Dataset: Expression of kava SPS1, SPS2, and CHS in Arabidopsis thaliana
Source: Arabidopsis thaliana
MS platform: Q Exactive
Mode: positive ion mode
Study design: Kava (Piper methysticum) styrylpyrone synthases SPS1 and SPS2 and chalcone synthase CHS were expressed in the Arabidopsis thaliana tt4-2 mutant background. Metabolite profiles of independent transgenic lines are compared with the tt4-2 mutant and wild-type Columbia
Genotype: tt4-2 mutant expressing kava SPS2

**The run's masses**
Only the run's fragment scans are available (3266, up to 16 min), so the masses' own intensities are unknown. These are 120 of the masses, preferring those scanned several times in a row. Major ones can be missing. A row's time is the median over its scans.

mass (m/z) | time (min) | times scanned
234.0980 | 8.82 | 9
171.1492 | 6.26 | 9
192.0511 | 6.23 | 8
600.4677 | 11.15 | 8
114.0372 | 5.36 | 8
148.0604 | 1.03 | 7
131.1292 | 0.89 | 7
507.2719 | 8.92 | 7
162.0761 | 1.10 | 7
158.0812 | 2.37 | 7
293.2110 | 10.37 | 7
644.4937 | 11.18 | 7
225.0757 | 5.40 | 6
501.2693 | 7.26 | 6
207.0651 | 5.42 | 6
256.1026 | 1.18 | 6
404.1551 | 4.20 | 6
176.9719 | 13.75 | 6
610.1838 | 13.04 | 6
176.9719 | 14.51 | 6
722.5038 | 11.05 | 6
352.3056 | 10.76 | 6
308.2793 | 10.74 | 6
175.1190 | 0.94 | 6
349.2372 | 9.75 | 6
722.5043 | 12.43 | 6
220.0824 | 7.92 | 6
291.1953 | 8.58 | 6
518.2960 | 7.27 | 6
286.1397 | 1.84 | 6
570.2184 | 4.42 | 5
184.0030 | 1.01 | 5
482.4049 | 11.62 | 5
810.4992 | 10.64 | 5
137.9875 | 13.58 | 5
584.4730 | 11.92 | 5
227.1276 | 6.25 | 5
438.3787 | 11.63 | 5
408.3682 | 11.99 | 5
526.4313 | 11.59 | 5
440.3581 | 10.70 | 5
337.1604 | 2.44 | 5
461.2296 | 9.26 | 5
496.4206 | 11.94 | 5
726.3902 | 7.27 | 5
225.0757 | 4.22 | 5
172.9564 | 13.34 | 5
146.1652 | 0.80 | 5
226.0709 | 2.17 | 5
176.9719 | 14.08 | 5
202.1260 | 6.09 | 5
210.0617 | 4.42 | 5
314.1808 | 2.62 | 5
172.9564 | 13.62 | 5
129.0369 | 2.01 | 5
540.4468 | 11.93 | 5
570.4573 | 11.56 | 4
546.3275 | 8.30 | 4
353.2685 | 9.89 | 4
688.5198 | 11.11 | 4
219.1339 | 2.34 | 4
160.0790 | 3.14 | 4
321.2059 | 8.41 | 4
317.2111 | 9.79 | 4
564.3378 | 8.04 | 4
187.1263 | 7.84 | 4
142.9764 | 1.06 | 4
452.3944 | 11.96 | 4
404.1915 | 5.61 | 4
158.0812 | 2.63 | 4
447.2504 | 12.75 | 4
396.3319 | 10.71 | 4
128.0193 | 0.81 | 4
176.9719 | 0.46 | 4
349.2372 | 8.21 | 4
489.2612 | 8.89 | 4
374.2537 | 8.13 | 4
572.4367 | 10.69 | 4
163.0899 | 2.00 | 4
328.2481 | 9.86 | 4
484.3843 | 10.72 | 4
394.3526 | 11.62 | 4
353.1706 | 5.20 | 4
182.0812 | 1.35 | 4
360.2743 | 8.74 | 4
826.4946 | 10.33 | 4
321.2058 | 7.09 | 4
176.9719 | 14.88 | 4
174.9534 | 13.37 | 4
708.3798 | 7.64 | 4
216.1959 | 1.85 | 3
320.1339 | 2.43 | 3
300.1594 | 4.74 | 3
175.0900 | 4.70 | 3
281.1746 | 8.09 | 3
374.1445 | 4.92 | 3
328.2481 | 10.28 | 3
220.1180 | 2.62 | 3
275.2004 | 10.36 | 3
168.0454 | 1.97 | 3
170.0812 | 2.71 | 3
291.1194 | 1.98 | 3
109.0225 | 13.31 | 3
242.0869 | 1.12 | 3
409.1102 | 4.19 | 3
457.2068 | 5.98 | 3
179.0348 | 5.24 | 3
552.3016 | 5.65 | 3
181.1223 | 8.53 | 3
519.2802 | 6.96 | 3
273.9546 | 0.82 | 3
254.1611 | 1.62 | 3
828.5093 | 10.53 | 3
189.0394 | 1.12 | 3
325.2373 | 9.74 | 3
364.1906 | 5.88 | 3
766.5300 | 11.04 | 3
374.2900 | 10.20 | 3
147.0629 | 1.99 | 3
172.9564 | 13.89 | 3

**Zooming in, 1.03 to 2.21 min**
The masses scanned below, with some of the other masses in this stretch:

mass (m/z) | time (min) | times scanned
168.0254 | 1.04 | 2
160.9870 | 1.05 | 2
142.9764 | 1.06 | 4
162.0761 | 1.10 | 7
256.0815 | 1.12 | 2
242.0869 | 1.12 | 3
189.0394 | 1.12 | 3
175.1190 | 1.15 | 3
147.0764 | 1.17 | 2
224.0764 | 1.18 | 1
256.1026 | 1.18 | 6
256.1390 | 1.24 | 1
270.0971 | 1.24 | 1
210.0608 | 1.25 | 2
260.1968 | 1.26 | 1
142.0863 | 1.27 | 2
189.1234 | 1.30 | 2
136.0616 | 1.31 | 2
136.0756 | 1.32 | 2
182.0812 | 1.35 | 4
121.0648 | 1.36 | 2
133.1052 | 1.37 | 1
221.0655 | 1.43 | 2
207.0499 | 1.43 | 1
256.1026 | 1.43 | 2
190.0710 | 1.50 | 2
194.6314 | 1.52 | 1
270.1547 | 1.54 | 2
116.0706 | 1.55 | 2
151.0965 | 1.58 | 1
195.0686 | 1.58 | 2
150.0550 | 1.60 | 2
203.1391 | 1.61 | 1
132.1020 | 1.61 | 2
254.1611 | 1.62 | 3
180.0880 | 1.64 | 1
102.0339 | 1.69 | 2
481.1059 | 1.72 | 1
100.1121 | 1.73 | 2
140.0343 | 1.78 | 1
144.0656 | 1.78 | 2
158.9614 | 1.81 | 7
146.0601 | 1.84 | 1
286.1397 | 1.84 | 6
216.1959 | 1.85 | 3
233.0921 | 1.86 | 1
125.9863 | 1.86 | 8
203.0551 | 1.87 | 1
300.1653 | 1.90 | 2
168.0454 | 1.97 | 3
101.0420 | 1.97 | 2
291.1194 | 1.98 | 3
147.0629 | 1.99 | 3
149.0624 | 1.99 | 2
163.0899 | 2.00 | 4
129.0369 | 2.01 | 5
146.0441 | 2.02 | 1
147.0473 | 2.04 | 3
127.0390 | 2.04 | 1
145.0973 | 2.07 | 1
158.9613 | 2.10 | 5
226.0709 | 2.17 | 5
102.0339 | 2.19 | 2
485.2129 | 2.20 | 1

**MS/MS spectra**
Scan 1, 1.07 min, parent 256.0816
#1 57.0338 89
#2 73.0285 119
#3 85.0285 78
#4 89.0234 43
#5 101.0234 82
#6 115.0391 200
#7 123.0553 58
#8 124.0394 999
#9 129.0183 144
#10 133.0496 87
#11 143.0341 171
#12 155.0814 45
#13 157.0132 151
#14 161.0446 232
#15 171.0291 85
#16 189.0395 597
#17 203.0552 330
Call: Tentatively ribosylnicotinic acid, O=C([O-])c1ccc[n+](C2OC(CO)C(O)C2O)c1 (C11H13NO6, [M+H]+).
Assigned peaks: 57.0338 = C3H5O+ | 73.0285 = C3H5O2+ | 85.0285 = C4H5O2+ | 89.0234 = C3H5O3+ | 101.0234 = C4H5O3+ | 115.0391 = C5H7O3+ | 124.0394 = C6H6NO2+ | 129.0183 = C5H5O4+ | 133.0496 = C5H9O4+ | 143.0341 = C6H7O4+ | 157.0132 = C6H5O5+ (C5H9NO lost) | 161.0446 = C6H9O5+ (C5H5NO lost) | 171.0291 = C7H7O5+ (C4H7NO lost) | 189.0395 = C7H9O6+ (C4H5N lost) | 203.0552 = C8H11O6+ (C3H3N lost)
Possible structures for C11H13NO6 [M+H]+ (probability): 0.64 ribosylnicotinic acid, O=C([O-])c1ccc[n+](C2OC(CO)C(O)C2O)c1 | 0.06 O=C([O-])c1ccc[n+](C2OCC(O)C(O)C2O)c1 | 0.30 not listed

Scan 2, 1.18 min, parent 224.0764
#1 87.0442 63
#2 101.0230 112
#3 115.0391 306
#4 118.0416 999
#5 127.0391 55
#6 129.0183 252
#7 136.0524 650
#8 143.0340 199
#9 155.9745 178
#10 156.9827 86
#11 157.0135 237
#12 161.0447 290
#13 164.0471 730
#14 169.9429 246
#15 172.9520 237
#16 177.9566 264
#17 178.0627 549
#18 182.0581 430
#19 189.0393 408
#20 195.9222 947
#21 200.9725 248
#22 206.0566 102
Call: The ion is C7H14NO7+. This scan alone may not settle the call. Some main peaks are unassigned, so the spectrum may be mixed.

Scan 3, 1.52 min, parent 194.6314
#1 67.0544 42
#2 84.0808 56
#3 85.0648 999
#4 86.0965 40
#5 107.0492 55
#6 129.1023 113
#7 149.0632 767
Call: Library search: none. No formula scored well.

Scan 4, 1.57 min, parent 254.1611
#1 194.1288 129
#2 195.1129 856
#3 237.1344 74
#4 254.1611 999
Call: Tentatively Verpacamide A, NC(N)=NCCCC1NC(=O)C2CCCN2C1=O or a related isomer (C11H19N5O2, [M+H]+). Likely class: Carboxylic acids and derivatives.
Assigned peaks: 194.1288 = C10H16N3O+ (CH4N2O lost) | 195.1129 = C10H15N2O2+ (CH5N3 lost) | 237.1344 = C11H17N4O2+ (NH3 lost) | 254.1611 = C11H20N5O2+ precursor

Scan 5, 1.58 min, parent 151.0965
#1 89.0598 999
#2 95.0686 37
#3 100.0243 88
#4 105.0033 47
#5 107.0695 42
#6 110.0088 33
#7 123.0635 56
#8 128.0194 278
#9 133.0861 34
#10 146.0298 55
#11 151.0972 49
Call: [M+H]+ of C6H14O4, probably Triethylene glycol, OCCOCCOCCO. Likely class: Organooxygen compounds.
Assigned peaks: 89.0598 = C4H9O2+ (C2H6O2 lost) | 107.0695 = C4H11O3+ (C2H4O lost) | 151.0972 = C6H15O4+ precursor
Possible structures for C6H14O4 [M+H]+ (probability): 0.79 Triethylene glycol, OCCOCCOCCO | 0.21 not listed

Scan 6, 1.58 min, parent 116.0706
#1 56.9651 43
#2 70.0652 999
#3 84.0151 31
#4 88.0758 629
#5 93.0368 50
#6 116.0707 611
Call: Likely formula C5H9NO2 ([M+H]+, ion C5H10NO2+).
Assigned peaks: 70.0652 = C4H8N+ (CH2O2 lost) | 88.0758 = C4H10NO+ (CO lost) | 116.0707 = C5H10NO2+ precursor

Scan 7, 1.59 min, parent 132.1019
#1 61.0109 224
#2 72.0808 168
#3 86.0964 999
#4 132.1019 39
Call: Tentatively Leucine, CC(C)CC(N)C(=O)O or a related isomer (C6H13NO2, [M+H]+). Likely class: Carboxylic acids and derivatives.
Assigned peaks: 72.0808 = C4H10N+ (C2H4O2 lost) | 86.0964 = C5H12N+ (CH2O2 lost) | 132.1019 = C6H14NO2+ precursor

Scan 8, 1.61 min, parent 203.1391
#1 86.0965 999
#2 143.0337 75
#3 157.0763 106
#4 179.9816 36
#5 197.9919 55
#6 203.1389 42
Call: Best ion formula, uncertain: C9H19N2O3+. This spectrum alone may not be enough to confirm it.
Assigned peaks: 86.0965 = C5H12N+ | 203.1389 = C9H19N2O3+ precursor

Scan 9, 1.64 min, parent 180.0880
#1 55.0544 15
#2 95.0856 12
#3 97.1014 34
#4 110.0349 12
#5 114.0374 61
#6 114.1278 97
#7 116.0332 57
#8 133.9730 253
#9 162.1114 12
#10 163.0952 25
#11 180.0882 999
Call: Best ion formula, uncertain: C7H10N5O+. This spectrum alone may not be enough to confirm it.

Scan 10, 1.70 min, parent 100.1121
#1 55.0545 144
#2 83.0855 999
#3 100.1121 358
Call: The ion is C6H14N+. Likely class: Organonitrogen compounds.
Assigned peaks: 55.0545 = C4H7+ (C2H7N lost) | 83.0855 = C6H11+ (NH3 lost) | 100.1121 = C6H14N+ precursor

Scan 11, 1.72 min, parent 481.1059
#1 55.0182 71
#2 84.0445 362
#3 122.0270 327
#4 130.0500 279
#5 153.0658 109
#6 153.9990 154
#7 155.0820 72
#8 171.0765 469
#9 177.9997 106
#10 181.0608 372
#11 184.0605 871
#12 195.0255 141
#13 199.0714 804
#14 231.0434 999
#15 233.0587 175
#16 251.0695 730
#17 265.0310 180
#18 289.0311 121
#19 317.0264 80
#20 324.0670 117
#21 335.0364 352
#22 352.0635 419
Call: Likely formula C16H24N4O9S2 ([M+H]+, ion C16H25N4O9S2+). Likely class: Carboxylic acids and derivatives.
Assigned peaks: 55.0182 = C3H3O+ | 84.0445 = C4H6NO+ | 122.0270 = C3H8NO2S+ | 130.0500 = C5H8NO3+ | 153.0658 = C7H9N2O2+ | 155.0820 = C7H11N2O2+ | 171.0765 = C7H11N2O3+ | 177.9997 = C5H8NO2S2+ | 181.0608 = C8H9N2O3+ | 184.0605 = C8H10NO4+ | 199.0714 = C8H11N2O4+ | 233.0587 = C8H13N2O4S+ | 317.0264 = C11H13N2O5S2+ | 335.0364 = C11H15N2O6S2+ | 352.0635 = C11H18N3O6S2+

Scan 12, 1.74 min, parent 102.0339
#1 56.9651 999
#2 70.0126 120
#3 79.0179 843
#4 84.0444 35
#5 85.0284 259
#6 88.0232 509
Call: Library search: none. No formula scored well.

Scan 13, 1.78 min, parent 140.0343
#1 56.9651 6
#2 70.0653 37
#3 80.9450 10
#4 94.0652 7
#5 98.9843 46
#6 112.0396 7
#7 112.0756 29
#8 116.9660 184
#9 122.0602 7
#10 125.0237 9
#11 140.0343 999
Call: Best ion formula, uncertain: C6H6NO3+.

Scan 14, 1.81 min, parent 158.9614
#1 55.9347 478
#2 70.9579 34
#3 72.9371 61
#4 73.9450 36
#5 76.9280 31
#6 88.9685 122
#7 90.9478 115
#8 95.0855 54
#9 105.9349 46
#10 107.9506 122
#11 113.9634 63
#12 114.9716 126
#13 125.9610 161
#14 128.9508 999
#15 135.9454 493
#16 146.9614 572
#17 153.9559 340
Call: Reads as salt cluster ion.

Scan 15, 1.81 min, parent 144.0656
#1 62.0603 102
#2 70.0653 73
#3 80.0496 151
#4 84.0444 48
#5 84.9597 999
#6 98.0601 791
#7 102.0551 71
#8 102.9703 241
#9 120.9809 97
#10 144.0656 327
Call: The ion is C6H10NO3+.

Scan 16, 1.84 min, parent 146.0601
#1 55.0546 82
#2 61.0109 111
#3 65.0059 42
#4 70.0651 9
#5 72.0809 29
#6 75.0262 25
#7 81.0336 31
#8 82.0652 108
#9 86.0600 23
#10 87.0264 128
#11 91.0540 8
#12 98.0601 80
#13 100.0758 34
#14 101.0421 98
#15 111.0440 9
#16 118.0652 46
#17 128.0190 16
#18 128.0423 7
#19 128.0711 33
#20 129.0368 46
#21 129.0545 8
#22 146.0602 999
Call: Best ion formula, uncertain: C9H8NO+. May be an in-source fragment.

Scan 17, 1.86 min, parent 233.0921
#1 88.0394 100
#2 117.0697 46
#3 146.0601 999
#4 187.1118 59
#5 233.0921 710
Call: Tentatively 2-amino-3-(4-oxoquinolin-1-yl)propanoic acid, NC(Cn1ccc(=O)c2ccccc21)C(=O)O (C12H12N2O3, [M+H]+).
Assigned peaks: 88.0394 = C3H6NO2+ | 117.0697 = C9H9+ | 146.0601 = C9H8NO+ (C3H5NO2 lost) | 233.0921 = C12H13N2O3+ precursor
Possible structures for C12H12N2O3 [M+H]+ (probability): 0.55 2-amino-3-(4-oxoquinolin-1-yl)propanoic acid, NC(Cn1ccc(=O)c2ccccc21)C(=O)O | 0.45 not listed

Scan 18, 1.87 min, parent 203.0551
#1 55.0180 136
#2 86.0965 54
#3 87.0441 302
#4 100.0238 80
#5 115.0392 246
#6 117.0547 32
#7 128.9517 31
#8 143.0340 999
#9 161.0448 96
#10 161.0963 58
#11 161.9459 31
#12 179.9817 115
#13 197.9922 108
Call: Likely formula C8H10O6 ([M+H]+, ion C8H11O6+).
Assigned peaks: 55.0180 = C3H3O+ | 87.0441 = C4H7O2+ | 115.0392 = C5H7O3+ (C3H4O3 lost) | 143.0340 = C6H7O4+ (C2H4O2 lost) | 161.0448 = C6H9O5+ (C2H2O lost)
Possible structures for C8H10O6 [M+H]+ (probability): 0.08 dimethyl 2,5-dioxohexanedioate, COC(=O)C(=O)CCC(=O)C(=O)OC | 0.04 COC(=O)C1OC1C1OC1C(=O)OC | 0.88 not listed

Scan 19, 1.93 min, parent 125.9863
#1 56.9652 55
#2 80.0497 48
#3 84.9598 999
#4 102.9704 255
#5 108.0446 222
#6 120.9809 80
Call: Likely calcium adduct ion: CaC3H4NO2+.

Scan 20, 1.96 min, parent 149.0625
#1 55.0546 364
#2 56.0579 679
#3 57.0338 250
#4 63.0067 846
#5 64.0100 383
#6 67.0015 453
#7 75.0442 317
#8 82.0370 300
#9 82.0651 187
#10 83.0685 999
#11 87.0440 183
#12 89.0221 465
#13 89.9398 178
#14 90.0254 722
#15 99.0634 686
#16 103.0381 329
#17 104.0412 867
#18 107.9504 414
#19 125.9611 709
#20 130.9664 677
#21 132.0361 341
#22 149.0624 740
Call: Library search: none. No formula scored well. Losses from the precursor: NH3 to 132.0361, CH3NO to 104.0412. Fragments with one fitting formula: 87.0440 C4H7O2+, 75.0442 C3H7O2+, 57.0338 C3H5O+, 55.0546 C4H7+.

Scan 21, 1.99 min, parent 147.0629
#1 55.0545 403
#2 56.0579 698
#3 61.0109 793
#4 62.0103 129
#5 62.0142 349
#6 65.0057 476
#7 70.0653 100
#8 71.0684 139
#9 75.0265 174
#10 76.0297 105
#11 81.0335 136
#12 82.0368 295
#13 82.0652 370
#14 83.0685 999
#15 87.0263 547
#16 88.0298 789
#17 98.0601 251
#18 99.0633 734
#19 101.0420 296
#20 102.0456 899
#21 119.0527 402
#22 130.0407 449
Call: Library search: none. No formula scored well. Fragments with one fitting formula: 82.0652 C5H8N+, 70.0653 C4H8N+.

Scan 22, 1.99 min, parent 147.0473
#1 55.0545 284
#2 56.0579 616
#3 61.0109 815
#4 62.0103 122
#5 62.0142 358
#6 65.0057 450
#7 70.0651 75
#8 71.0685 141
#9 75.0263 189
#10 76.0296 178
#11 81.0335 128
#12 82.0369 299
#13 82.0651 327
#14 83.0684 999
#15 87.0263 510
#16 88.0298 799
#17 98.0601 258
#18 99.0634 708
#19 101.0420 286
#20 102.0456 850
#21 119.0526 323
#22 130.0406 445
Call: The ion is C6H11O2S+. Another ion of the same compound would help confirm this. Some main peaks are unassigned, so the spectrum may be mixed.

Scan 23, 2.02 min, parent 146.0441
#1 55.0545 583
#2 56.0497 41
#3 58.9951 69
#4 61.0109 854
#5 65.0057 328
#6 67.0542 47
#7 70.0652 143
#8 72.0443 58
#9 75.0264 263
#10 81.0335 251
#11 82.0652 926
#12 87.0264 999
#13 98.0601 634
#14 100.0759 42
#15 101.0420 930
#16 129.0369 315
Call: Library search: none. No formula scored well. Fragments with one fitting formula: 98.0601 C5H8NO+, 81.0335 C5H5O+, 72.0443 C3H6NO+, 70.0652 C4H8N+.

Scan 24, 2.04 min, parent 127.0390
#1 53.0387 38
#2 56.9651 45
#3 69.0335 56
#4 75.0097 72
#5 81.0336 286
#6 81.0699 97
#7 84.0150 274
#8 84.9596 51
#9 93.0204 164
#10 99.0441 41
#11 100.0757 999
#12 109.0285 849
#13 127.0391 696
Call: The ion is C6H7O3+.

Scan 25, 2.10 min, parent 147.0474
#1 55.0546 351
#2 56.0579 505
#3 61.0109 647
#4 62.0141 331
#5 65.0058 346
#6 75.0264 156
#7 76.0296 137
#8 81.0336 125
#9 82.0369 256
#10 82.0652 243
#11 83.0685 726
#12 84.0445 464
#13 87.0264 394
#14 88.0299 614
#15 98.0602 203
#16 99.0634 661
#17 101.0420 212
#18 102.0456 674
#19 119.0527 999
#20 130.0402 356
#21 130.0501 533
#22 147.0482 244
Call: The ion is C6H11O2S+. Another ion of the same compound would help confirm this. Some main peaks are unassigned, so the spectrum may be mixed.

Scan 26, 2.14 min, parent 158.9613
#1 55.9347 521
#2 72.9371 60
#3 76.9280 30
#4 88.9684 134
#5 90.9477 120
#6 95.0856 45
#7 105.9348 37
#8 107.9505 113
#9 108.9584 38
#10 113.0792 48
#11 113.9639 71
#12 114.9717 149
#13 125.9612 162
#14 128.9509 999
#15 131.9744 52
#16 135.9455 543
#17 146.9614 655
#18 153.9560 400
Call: Reads as salt cluster ion.

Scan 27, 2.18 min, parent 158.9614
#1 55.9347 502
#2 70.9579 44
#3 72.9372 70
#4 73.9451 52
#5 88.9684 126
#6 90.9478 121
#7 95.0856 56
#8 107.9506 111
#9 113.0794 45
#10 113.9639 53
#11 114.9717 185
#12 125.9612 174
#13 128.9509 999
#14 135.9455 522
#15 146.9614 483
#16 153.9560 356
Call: Reads as salt cluster ion.

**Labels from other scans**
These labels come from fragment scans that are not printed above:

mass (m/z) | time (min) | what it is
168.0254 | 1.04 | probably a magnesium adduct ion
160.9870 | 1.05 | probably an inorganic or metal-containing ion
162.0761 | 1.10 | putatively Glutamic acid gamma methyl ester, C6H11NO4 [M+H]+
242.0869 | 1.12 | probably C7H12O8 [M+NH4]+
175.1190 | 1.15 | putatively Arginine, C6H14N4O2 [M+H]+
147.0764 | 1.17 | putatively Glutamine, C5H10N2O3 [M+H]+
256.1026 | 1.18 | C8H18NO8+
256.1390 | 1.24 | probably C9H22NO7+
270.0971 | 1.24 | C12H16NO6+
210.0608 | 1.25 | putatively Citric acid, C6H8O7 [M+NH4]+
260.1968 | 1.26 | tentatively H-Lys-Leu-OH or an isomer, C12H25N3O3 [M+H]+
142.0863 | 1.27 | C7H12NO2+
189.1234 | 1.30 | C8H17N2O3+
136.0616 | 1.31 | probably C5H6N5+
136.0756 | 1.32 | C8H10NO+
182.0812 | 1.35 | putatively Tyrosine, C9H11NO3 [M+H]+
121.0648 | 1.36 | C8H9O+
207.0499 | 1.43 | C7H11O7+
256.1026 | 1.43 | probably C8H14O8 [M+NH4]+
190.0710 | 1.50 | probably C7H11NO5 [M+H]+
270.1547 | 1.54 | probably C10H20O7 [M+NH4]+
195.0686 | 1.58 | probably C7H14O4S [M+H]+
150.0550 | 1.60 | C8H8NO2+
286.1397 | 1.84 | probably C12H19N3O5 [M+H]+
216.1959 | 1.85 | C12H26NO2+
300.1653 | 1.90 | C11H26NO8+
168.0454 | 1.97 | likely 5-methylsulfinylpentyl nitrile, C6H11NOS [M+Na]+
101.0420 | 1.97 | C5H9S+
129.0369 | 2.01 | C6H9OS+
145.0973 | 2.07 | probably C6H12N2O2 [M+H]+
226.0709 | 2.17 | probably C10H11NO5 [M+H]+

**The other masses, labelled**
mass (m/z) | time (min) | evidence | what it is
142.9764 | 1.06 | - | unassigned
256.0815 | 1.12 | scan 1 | tentatively ribosylnicotinic acid, C11H13NO6 [M+H]+
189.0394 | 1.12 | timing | probably [M+H-2H2O]+ of the molecule that gives 242.0869 (C7H12O8)
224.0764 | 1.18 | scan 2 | probably C7H14NO7+ (the spectrum may be mixed)
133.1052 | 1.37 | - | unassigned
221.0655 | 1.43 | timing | probably [M+H-H2O]+ of the molecule that gives 256.1026 (C8H14O8)
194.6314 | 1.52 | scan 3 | unassigned
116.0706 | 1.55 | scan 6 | probably C5H9NO2 [M+H]+
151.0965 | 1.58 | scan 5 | likely Triethylene glycol, C6H14O4 [M+H]+, usually a lab contaminant
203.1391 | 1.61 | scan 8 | tentatively C9H19N2O3+
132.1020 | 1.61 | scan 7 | tentatively Leucine or an isomer, C6H13NO2 [M+H]+
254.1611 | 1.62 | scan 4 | tentatively Verpacamide A or an isomer, C11H19N5O2 [M+H]+
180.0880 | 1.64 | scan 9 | tentatively C7H10N5O+
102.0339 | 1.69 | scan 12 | unassigned
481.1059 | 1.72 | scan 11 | probably C16H24N4O9S2 [M+H]+
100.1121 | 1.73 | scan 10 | C6H14N+
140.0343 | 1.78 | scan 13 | tentatively C6H6NO3+
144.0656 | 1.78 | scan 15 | probably C6H10NO3+
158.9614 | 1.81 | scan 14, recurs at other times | probably a salt cluster ion (perhaps background, or a peak's tail)
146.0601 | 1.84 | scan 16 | tentatively C9H8NO+
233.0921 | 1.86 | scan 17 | tentatively 2-amino-3-(4-oxoquinolin-1-yl)propanoic acid, C12H12N2O3 [M+H]+
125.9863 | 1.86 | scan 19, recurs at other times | probably a calcium adduct ion (perhaps background, or a peak's tail)
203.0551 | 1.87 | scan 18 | probably C8H10O6 [M+H]+
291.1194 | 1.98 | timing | probably [2M+H]+ of the molecule that gives 168.0454 (likely 5-methylsulfinylpentyl nitrile)
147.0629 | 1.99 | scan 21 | unassigned
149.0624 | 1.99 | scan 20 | unassigned
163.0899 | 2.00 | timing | probably [M+NH4]+ of the molecule that gives 168.0454 (likely 5-methylsulfinylpentyl nitrile)
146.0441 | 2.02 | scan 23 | unassigned
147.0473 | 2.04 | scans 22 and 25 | probably C6H11O2S+ (the spectrum may be mixed)
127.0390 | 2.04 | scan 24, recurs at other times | probably C6H7O3+ (perhaps background, or a peak's tail)
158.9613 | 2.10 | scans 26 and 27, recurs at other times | probably a salt cluster ion (perhaps background, or a peak's tail)
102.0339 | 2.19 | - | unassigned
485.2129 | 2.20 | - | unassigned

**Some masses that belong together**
- At 1.12 min, 2 masses probably come from one molecule, C7H12O8: 242.0869 [M+NH4]+ and 189.0394 [M+H-2H2O]+.
- At 1.43 min, 2 masses probably come from one molecule, C8H14O8: 256.1026 [M+NH4]+ and 221.0655 [M+H-H2O]+.
- At 1.97 min, 3 masses probably come from one molecule, likely 5-methylsulfinylpentyl nitrile (C6H11NOS): 168.0454 [M+Na]+, 163.0899 [M+NH4]+ and 291.1194 [2M+H]+.